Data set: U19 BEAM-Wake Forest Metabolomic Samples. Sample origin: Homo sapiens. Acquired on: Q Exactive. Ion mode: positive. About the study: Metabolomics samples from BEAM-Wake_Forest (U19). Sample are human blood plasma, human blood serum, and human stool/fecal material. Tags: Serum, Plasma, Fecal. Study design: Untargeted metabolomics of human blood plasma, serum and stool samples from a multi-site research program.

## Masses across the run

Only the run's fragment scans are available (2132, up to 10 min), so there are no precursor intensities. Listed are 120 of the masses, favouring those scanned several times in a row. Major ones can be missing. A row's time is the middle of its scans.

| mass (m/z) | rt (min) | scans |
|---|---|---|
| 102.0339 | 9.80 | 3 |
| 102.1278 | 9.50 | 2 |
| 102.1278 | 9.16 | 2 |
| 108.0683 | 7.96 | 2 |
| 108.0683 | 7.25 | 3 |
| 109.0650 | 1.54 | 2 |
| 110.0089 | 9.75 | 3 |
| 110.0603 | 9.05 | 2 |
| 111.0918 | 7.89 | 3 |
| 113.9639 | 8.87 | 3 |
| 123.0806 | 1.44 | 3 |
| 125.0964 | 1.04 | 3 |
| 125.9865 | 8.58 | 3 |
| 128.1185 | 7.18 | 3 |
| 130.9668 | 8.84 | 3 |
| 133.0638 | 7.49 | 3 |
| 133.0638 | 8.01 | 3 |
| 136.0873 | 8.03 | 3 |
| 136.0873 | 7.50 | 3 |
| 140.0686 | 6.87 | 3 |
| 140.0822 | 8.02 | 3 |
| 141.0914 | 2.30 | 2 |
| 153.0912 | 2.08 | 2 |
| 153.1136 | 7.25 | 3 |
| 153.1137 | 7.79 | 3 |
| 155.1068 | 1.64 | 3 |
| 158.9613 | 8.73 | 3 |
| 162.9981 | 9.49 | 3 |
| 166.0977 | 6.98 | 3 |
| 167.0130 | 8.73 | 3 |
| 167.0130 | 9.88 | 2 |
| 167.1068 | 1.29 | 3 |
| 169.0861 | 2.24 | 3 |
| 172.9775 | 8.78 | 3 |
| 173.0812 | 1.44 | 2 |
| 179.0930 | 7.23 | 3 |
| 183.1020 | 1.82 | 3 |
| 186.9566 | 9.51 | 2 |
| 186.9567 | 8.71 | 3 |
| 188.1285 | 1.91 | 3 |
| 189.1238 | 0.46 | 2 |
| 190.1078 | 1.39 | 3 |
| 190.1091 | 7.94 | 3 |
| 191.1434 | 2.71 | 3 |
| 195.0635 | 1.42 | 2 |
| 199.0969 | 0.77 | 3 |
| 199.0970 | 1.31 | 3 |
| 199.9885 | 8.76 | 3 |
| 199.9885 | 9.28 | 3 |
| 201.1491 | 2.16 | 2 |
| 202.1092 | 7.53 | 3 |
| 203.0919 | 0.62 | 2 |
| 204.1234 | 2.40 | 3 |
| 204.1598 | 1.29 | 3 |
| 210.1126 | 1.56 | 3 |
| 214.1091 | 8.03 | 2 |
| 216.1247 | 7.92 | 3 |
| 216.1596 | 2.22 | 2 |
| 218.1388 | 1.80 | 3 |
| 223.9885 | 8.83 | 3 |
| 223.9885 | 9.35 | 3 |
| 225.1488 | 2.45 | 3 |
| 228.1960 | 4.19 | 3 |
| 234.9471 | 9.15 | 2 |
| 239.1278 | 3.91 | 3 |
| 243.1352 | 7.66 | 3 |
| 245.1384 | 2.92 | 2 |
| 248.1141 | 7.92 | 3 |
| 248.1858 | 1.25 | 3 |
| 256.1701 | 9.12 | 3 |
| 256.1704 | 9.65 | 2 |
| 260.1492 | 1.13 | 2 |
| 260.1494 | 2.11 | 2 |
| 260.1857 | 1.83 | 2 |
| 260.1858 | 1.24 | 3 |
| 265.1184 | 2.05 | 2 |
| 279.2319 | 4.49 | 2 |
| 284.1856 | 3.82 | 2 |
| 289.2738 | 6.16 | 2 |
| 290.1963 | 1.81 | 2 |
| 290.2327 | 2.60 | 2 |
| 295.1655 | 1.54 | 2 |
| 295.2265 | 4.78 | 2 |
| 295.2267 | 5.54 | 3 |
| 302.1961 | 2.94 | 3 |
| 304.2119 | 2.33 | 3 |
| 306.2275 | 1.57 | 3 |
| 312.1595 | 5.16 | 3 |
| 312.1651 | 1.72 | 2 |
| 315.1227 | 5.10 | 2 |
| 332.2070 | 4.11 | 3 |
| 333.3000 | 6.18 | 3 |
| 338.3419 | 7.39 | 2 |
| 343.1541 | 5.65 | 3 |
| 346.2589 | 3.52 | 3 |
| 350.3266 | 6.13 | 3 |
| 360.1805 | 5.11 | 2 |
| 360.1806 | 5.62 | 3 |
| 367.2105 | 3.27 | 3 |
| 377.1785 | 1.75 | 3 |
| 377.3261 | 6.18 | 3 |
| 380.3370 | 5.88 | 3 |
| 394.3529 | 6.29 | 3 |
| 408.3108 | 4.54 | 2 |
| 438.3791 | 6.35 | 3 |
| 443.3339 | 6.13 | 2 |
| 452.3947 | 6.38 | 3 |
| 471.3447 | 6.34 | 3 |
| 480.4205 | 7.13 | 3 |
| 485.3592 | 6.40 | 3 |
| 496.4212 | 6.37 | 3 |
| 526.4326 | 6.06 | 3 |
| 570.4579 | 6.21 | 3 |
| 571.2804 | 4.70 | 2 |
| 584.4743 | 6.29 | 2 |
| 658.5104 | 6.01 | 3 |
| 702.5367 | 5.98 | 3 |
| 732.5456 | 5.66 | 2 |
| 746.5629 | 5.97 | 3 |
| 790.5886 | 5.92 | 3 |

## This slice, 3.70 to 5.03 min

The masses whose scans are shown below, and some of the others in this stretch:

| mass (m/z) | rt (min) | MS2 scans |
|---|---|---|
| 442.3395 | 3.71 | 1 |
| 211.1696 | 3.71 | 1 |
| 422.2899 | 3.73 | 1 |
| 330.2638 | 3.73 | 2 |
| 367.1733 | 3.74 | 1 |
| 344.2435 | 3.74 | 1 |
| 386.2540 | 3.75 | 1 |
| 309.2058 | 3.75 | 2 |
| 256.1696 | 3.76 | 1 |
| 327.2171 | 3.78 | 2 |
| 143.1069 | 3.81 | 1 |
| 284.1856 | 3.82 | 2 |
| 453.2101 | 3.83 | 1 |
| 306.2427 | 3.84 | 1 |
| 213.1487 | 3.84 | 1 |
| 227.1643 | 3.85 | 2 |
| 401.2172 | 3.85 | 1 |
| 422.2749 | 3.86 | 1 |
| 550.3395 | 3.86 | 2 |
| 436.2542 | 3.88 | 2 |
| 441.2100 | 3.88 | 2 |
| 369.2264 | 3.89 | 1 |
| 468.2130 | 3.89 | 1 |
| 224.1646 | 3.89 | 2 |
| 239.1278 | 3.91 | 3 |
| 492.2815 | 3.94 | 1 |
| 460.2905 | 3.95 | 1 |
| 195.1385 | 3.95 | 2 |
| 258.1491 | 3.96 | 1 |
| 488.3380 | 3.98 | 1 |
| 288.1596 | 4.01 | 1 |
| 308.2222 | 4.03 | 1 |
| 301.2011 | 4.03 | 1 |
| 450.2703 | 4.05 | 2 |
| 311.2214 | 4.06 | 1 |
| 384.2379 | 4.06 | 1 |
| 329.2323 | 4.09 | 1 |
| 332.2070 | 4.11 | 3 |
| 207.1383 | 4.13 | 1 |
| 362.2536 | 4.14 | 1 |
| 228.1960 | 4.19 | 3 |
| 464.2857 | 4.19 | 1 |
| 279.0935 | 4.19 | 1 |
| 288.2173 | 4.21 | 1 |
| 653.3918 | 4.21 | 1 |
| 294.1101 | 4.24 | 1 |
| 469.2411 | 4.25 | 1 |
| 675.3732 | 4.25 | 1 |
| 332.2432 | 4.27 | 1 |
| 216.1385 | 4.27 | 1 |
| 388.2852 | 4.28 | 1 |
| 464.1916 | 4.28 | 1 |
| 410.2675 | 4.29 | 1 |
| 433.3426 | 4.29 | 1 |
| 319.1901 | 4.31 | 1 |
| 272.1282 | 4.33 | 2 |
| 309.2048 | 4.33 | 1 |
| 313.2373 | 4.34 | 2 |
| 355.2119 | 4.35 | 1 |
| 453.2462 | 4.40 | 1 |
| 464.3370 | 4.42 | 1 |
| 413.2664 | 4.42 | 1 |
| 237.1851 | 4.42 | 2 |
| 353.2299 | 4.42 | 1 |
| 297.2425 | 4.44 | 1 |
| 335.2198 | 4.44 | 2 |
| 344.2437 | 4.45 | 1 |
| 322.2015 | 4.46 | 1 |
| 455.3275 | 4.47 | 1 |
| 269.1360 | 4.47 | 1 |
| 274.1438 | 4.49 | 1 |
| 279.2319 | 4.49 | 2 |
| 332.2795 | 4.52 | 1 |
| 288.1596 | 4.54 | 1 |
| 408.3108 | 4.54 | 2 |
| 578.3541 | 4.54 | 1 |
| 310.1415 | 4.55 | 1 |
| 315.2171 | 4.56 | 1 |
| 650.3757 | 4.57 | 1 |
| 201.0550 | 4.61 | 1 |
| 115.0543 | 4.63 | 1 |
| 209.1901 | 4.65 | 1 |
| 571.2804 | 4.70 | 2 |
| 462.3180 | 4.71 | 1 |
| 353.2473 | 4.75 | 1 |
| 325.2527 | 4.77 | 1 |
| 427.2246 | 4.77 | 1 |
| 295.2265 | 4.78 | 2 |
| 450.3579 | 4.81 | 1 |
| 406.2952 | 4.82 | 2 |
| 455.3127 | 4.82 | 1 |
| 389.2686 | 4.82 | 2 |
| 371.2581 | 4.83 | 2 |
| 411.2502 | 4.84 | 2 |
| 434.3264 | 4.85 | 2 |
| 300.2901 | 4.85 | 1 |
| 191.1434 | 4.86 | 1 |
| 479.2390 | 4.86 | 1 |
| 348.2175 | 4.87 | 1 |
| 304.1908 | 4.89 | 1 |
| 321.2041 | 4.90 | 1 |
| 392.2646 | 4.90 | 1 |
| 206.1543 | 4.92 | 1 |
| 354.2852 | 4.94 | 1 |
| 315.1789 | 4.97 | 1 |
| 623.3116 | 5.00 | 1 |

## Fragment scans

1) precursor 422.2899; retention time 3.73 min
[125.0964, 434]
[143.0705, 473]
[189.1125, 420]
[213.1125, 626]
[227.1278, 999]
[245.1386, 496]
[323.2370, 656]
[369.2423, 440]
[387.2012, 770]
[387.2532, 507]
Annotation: The ion is C24H40NO5+.

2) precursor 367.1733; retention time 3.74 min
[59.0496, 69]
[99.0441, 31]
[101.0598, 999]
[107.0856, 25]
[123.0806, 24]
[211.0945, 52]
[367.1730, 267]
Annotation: Likely formula C17H28O7 ([M+Na]+, ion C17H28NaO7+). This ion alone may not settle the call.

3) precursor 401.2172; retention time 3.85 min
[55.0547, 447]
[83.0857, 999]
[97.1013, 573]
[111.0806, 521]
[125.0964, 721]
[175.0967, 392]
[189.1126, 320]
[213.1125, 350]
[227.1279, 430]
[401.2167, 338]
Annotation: Tentative composition C20H33O8+.

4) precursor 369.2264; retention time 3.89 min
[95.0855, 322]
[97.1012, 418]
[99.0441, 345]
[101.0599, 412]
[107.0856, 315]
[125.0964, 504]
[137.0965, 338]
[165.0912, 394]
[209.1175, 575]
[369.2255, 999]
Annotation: The ion is C20H33O6+. This ion alone may not settle the call.

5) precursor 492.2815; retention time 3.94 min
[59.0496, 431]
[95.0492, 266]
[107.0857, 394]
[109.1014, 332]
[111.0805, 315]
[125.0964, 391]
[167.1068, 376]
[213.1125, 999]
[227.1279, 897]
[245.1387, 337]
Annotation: Assigned ions: 227.1279 C12H19O4+, 213.1125 C11H17O4+, 167.1068 C10H15O2+, 125.0964 C8H13O+, 107.0857 C8H11+, 59.0496 C3H7O+. Tentative composition C23H42NO10+.

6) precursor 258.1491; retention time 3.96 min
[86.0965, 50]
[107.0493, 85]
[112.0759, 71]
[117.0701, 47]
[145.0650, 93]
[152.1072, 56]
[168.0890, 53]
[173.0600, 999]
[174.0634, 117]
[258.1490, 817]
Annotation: Assigned ions: 173.0600 C11H9O2+, 152.1072 C9H14NO+, 145.0650 C10H9O+, 112.0759 C6H10NO+, 107.0493 C7H7O+, 86.0965 C5H12N+. The ion is C16H20NO2+. Likely class: Piperidines.

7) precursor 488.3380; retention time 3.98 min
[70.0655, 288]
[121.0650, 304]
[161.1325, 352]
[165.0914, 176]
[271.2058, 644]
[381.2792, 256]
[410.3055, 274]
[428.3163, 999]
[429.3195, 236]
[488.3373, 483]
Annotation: Assigned ions: 428.3163 C27H42NO3+, 271.2058 C19H27O+. Tentative composition C29H46NO5+.

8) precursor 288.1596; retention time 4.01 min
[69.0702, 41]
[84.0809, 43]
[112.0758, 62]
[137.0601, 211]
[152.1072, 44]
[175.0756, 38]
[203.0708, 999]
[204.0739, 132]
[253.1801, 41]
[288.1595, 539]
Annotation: The ion is C17H22NO3+. Likely class: Phenols.

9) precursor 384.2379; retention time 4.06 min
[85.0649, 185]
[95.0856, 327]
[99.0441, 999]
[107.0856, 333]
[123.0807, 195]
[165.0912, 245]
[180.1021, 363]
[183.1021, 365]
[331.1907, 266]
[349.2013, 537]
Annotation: The ion is C20H34NO6+.

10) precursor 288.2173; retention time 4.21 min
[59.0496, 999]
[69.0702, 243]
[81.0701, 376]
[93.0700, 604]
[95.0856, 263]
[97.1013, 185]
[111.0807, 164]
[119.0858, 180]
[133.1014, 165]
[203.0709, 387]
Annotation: Likely formula C15H26O4 ([M+NH4]+, ion C15H30NO4+).

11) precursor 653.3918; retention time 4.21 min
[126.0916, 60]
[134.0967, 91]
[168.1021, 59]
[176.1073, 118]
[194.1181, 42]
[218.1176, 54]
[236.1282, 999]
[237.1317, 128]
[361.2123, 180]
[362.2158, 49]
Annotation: Small ions: 168.1021 C9H14NO2+, 134.0967 C9H12N+, 126.0916 C7H12NO+.

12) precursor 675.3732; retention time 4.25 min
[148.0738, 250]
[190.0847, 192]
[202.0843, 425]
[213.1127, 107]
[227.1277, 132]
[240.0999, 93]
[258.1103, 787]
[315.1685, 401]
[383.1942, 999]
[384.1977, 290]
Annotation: Unassigned.

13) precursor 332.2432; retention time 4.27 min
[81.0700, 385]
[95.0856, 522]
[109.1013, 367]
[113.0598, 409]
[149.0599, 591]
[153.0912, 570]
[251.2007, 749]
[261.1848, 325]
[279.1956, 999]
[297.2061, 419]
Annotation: Assigned product ions: 279.1956 C17H27O3+, 251.2007 C16H27O2+, 149.0599 C9H9O2+. The ion is C17H34NO5+. Likely class: Fatty Acyls.

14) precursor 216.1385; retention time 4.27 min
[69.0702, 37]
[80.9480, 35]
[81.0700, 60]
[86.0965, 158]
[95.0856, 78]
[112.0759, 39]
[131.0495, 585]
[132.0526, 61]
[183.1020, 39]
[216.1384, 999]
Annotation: [M+H]+ of C14H17NO; best candidate, uncertain: N-Cinnamoylpiperidine, O=C(C=Cc1ccccc1)N1CCCCC1. Likely class: Cinnamic acids and derivatives.
Structure candidates for C14H17NO [M+H]+, most likely first: N-Cinnamoylpiperidine, O=C(C=Cc1ccccc1)N1CCCCC1 63%; something else 37%

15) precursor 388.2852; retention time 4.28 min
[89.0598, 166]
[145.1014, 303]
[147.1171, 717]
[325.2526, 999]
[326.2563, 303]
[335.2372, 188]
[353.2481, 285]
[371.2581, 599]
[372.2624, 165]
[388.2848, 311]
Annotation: The ion is C24H38NO3+. Likely class: Steroids and steroid derivatives.

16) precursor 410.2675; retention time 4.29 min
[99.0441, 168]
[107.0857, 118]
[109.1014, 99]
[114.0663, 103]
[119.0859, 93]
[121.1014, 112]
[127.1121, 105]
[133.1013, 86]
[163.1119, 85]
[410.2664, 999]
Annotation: Tentative composition C24H37NNaO3+. This ion alone may not settle the call.

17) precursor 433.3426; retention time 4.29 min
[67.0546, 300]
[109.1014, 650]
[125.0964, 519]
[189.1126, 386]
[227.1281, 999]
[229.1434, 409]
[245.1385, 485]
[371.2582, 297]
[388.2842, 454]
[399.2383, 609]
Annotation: Tentative composition C26H45N2O3+. This ion alone may not settle the call.

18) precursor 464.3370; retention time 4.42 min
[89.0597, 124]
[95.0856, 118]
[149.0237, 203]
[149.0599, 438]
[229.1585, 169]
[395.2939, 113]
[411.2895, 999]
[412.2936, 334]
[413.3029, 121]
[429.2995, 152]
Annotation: Likely formula C27H42O5 ([M+NH4]+, ion C27H46NO5+). Likely class: Steroids and steroid derivatives.

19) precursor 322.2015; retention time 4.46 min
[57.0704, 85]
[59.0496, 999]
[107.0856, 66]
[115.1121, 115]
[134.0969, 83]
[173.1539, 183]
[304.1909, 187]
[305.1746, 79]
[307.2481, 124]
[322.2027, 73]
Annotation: The ion is C18H28NO4+.

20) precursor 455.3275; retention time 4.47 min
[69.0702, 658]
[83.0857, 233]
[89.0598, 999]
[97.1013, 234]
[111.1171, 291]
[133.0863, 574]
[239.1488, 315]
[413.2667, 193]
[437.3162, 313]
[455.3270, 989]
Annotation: Small ions: 133.0863 C6H13O3+, 111.1171 C8H15+, 97.1013 C7H13+, 89.0598 C4H9O2+, 69.0702 C5H9+. Commonly read as 133.0863 (polyethylene glycol unit), 89.0598 (polyethylene glycol unit), though other structures fit.

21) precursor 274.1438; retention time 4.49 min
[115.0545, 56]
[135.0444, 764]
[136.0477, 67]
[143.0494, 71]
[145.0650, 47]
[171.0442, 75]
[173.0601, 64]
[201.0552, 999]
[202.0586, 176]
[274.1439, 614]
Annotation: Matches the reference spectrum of Piperlonguminine. Formula C16H19NO3, ion [M+H]+, structure CC(C)CNC(=O)C=CC=Cc1ccc2c(c1)OCO2. Belongs to Organoheterocyclic compounds > Benzodioxoles.

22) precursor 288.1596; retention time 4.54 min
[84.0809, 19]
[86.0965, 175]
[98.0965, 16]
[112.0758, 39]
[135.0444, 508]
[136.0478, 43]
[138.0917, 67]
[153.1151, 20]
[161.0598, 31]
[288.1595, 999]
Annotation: Fragment formulas: 138.0917 C8H12NO+, 135.0444 C8H7O2+, 112.0758 C6H10NO+, 86.0965 C5H12N+. Neutral formula C17H21NO3 ([M+H]+); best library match Piperanine, SMILES O=C(C=CCCc1ccc2c(c1)OCO2)N1CCCCC1. Belongs to Organoheterocyclic compounds / Benzodioxoles.

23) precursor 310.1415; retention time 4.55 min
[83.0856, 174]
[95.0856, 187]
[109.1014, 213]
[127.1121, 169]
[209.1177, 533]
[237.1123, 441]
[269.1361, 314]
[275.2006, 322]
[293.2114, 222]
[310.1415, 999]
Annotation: Comes out with scan 22, and the two masses fit one molecule, C17H21NO3, as [M+H]+ there and [M+Na]+ here. [M+Na]+ of C17H21NO3: Piperanine, O=C(C=CCCc1ccc2c(c1)OCO2)N1CCCCC1. This ion alone may not settle the call.

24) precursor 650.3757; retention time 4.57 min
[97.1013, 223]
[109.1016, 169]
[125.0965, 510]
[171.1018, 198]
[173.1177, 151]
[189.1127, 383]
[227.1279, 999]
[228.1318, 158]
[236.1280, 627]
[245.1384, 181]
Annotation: Tentative composition C31H56NO13+.

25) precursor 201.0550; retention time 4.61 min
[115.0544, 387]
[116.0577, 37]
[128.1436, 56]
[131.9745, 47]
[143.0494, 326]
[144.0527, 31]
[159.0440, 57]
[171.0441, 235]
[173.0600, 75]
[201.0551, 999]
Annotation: The ion is C12H9O3+.

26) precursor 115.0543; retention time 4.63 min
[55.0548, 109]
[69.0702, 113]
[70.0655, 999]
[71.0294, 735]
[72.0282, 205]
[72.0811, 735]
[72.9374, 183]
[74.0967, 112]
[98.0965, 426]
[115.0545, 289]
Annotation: Unassigned.

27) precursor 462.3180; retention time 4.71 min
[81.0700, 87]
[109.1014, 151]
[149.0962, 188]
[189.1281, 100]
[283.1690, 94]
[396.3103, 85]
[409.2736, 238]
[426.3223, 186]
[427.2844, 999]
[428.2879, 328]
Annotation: Small ions: 149.0962 C10H13O+, 109.1014 C8H13+, 81.0700 C6H9+.

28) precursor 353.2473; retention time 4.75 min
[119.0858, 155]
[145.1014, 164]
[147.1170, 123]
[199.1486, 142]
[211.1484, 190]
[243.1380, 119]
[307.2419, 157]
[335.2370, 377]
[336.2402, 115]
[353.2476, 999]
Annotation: Peaks explained: 335.2370 C24H31O+, 211.1484 C16H19+, 145.1014 C11H13+. The ion is C24H33O2+. Likely class: Steroids and steroid derivatives. Possibly formed in the source.

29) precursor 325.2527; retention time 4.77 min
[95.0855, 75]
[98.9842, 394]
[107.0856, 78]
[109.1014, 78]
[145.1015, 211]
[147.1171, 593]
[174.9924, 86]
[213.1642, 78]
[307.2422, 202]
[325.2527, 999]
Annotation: Fragments: 307.2422 C23H31+, 213.1642 C16H21+, 147.1171 C11H15+, 145.1015 C11H13+, 109.1014 C8H13+, 107.0856 C8H11+. The ion is C23H33O+.

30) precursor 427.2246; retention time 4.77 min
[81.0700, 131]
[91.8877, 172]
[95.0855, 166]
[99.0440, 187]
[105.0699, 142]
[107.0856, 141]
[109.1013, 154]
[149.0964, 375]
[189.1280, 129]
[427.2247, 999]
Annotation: Tentative composition C24H36KO4+.

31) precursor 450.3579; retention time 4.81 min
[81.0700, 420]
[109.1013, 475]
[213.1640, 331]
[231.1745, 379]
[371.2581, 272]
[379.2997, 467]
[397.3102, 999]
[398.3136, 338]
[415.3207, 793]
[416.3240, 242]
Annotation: Likely formula C27H44O4 ([M+NH4]+, ion C27H48NO4+). Likely class: Steroids and steroid derivatives.

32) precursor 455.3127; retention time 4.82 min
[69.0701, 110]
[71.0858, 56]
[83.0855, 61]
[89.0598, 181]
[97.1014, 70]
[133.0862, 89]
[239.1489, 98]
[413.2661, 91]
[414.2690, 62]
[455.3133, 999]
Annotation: Comes out with scan 31, and the two masses fit one molecule, C27H44O4, as [M+NH4]+ there and [M+Na]+ here. That would make the ion C27H44NaO4+.

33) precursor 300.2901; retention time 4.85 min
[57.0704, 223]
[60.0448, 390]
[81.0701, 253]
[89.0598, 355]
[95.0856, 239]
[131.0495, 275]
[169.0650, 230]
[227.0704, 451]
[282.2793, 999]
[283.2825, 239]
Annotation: Assigned product ions: 282.2793 C18H36NO+, 95.0856 C7H11+, 81.0701 C6H9+, 60.0448 C2H6NO+. Likely formula C18H37NO2 ([M+H]+, ion C18H38NO2+).

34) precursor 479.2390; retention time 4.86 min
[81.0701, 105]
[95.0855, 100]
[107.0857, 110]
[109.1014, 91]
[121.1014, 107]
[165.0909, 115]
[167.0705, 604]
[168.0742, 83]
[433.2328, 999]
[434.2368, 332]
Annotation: Mass differences fit CH2O2 to 433.2328. Small ions: 167.0705 C9H11O3+, 121.1014 C9H13+, 107.0857 C8H11+, 95.0855 C7H11+, 81.0701 C6H9+.

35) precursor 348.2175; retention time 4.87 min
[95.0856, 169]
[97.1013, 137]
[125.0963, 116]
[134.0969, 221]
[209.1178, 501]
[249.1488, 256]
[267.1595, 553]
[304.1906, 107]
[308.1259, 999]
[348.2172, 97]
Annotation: Fragments: 267.1595 C15H23O4+, 249.1488 C15H21O3+, 209.1178 C12H17O3+, 134.0969 C9H12N+, 97.1013 C7H13+, 95.0856 C7H11+. The ion is C20H30NO4+.

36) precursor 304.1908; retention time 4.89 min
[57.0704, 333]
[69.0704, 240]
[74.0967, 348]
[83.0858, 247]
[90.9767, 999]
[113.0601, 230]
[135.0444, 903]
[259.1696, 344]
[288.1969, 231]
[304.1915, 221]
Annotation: Tentative composition C18H26NO3+.

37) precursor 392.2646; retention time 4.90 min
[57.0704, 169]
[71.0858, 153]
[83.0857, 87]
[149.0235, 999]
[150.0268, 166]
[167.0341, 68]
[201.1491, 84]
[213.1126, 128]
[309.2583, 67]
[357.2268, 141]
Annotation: Tentative composition C19H38NO7+.

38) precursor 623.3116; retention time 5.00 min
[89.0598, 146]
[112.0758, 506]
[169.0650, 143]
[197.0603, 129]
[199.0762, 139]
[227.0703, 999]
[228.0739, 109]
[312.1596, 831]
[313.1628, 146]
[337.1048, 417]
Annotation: The ion is C38H43N2O6+. Likely class: Benzodioxoles.

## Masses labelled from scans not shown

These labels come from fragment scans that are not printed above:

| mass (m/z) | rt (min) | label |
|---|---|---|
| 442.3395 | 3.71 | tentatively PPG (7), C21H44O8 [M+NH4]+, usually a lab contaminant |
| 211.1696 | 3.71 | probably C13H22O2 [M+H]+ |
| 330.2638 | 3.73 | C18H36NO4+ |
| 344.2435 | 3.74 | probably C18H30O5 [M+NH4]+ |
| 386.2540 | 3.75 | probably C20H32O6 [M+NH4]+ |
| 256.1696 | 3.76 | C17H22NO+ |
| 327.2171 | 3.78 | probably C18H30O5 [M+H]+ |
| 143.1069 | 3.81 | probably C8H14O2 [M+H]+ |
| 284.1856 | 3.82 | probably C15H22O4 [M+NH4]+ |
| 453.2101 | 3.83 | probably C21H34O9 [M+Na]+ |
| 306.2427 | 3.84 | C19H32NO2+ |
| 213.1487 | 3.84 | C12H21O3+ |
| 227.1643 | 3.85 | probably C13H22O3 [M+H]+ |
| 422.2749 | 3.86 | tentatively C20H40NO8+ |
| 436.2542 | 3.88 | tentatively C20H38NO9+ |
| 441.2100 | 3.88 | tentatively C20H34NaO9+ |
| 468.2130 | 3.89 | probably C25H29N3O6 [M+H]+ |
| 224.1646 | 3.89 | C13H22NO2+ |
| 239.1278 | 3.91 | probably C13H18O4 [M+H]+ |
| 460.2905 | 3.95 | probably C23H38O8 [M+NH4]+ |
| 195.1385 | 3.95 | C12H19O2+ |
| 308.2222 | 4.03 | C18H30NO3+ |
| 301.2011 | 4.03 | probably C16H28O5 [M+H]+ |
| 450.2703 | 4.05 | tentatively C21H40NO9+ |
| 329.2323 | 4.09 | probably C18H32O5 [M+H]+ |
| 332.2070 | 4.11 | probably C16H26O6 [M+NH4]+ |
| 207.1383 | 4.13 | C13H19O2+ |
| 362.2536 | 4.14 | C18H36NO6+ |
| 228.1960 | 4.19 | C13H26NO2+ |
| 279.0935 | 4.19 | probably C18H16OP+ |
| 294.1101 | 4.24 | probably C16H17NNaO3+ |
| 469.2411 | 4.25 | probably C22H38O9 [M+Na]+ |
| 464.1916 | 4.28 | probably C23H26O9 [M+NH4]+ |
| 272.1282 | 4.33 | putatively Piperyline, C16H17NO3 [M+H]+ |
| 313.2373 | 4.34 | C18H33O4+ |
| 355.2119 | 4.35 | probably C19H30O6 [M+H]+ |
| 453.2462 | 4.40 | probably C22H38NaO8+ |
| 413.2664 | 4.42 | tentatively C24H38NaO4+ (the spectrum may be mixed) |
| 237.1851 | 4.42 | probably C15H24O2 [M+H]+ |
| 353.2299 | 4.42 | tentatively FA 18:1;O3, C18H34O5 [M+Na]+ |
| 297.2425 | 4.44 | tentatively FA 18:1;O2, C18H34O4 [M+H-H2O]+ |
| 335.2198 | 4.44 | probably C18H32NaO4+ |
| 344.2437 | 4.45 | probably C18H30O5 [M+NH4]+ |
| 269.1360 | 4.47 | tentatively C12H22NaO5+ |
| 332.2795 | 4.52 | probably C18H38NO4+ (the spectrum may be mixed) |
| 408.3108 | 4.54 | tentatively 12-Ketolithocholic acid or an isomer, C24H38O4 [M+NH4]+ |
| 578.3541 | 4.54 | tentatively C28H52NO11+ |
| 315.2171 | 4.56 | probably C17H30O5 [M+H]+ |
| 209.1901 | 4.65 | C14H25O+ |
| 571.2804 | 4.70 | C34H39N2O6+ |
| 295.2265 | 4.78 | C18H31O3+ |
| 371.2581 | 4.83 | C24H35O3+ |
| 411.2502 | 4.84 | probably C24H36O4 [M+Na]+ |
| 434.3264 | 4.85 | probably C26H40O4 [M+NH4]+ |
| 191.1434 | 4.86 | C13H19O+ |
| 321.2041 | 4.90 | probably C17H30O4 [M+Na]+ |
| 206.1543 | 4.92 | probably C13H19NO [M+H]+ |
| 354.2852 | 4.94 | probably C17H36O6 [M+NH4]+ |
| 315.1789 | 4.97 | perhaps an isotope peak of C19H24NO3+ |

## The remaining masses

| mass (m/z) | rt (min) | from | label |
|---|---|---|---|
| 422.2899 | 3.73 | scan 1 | C24H40NO5+ |
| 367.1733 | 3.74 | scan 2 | probably C17H28O7 [M+Na]+ |
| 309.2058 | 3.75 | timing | probably [M+H-H2O]+ of the molecule that gives 344.2435 (C18H30O5) |
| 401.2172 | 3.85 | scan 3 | tentatively C20H33O8+ |
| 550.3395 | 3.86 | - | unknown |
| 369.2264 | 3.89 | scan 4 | probably C20H33O6+ |
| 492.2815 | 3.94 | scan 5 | tentatively C23H42NO10+ |
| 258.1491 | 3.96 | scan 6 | C16H20NO2+ |
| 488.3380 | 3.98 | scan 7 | tentatively C29H46NO5+ |
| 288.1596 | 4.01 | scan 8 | C17H22NO3+ |
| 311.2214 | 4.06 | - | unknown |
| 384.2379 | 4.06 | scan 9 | C20H34NO6+ |
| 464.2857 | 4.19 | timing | probably [M+NH4]+ of the molecule that gives 469.2411 (C22H38O9) |
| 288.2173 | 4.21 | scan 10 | probably C15H26O4 [M+NH4]+ |
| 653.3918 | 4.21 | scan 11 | unknown |
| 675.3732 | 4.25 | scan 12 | unknown |
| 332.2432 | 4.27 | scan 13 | C17H34NO5+ |
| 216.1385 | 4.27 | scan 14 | tentatively N-Cinnamoylpiperidine, C14H17NO [M+H]+ |
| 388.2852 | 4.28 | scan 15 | C24H38NO3+ |
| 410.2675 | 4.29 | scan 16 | tentatively C24H37NNaO3+ |
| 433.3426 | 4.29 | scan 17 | tentatively C26H45N2O3+ |
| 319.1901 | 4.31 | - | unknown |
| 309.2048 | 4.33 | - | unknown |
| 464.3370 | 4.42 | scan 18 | probably C27H42O5 [M+NH4]+ |
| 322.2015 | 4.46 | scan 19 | C18H28NO4+ |
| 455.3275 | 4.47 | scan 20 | unknown |
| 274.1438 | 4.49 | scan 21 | putatively Piperlonguminine, C16H19NO3 [M+H]+ |
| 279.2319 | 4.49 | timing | probably [M+H-2H2O]+ of the molecule that gives 297.2425 (tentatively FA 18:1;O2) |
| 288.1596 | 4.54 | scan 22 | putatively Piperanine, C17H21NO3 [M+H]+ |
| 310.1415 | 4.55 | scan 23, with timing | probably [M+Na]+ of the molecule that gives 288.1596 (putatively Piperanine) |
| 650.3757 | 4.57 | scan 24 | tentatively C31H56NO13+ |
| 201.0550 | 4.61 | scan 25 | C12H9O3+ |
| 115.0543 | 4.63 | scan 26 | unknown |
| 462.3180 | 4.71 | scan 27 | unknown |
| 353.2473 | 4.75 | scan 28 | C24H33O2+ |
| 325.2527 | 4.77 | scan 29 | C23H33O+ |
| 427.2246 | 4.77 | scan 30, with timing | probably [M+K]+ of the molecule that gives 411.2502 (C24H36O4) |
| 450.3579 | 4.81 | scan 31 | probably C27H44O4 [M+NH4]+ |
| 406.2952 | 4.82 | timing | probably [M+NH4]+ of the molecule that gives 411.2502 (C24H36O4) |
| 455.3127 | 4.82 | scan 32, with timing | probably [M+Na]+ of the molecule that gives 450.3579 (C27H44O4) |
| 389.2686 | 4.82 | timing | probably [M+H]+ of the molecule that gives 411.2502 (C24H36O4) |
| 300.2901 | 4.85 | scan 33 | probably C18H37NO2 [M+H]+ |
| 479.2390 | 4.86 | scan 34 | unknown |
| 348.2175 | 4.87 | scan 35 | C20H30NO4+ |
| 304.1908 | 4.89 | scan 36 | tentatively C18H26NO3+ |
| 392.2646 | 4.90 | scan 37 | tentatively C19H38NO7+ |
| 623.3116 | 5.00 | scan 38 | C38H43N2O6+ |

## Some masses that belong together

- At 3.74 min, 2 masses probably come from one molecule, C18H30O5: 344.2435 [M+NH4]+ and 309.2058 [M+H-H2O]+.
- At 4.25 min, 2 masses probably come from one molecule, C22H38O9: 469.2411 [M+Na]+ and 464.2857 [M+NH4]+.
- At 4.44 min, 2 masses probably come from one molecule, tentatively FA 18:1;O2 (C18H34O4): 297.2425 [M+H-H2O]+ and 279.2319 [M+H-2H2O]+.
- At 4.54 min, 2 masses probably come from one molecule, putatively Piperanine (C17H21NO3): 288.1596 [M+H]+ and 310.1415 [M+Na]+.
- At 4.81 min, 2 masses probably come from one molecule, C27H44O4: 450.3579 [M+NH4]+ and 455.3127 [M+Na]+.
- At 4.84 min, 4 masses probably come from one molecule, C24H36O4: 411.2502 [M+Na]+, 389.2686 [M+H]+, 406.2952 [M+NH4]+ and 427.2246 [M+K]+.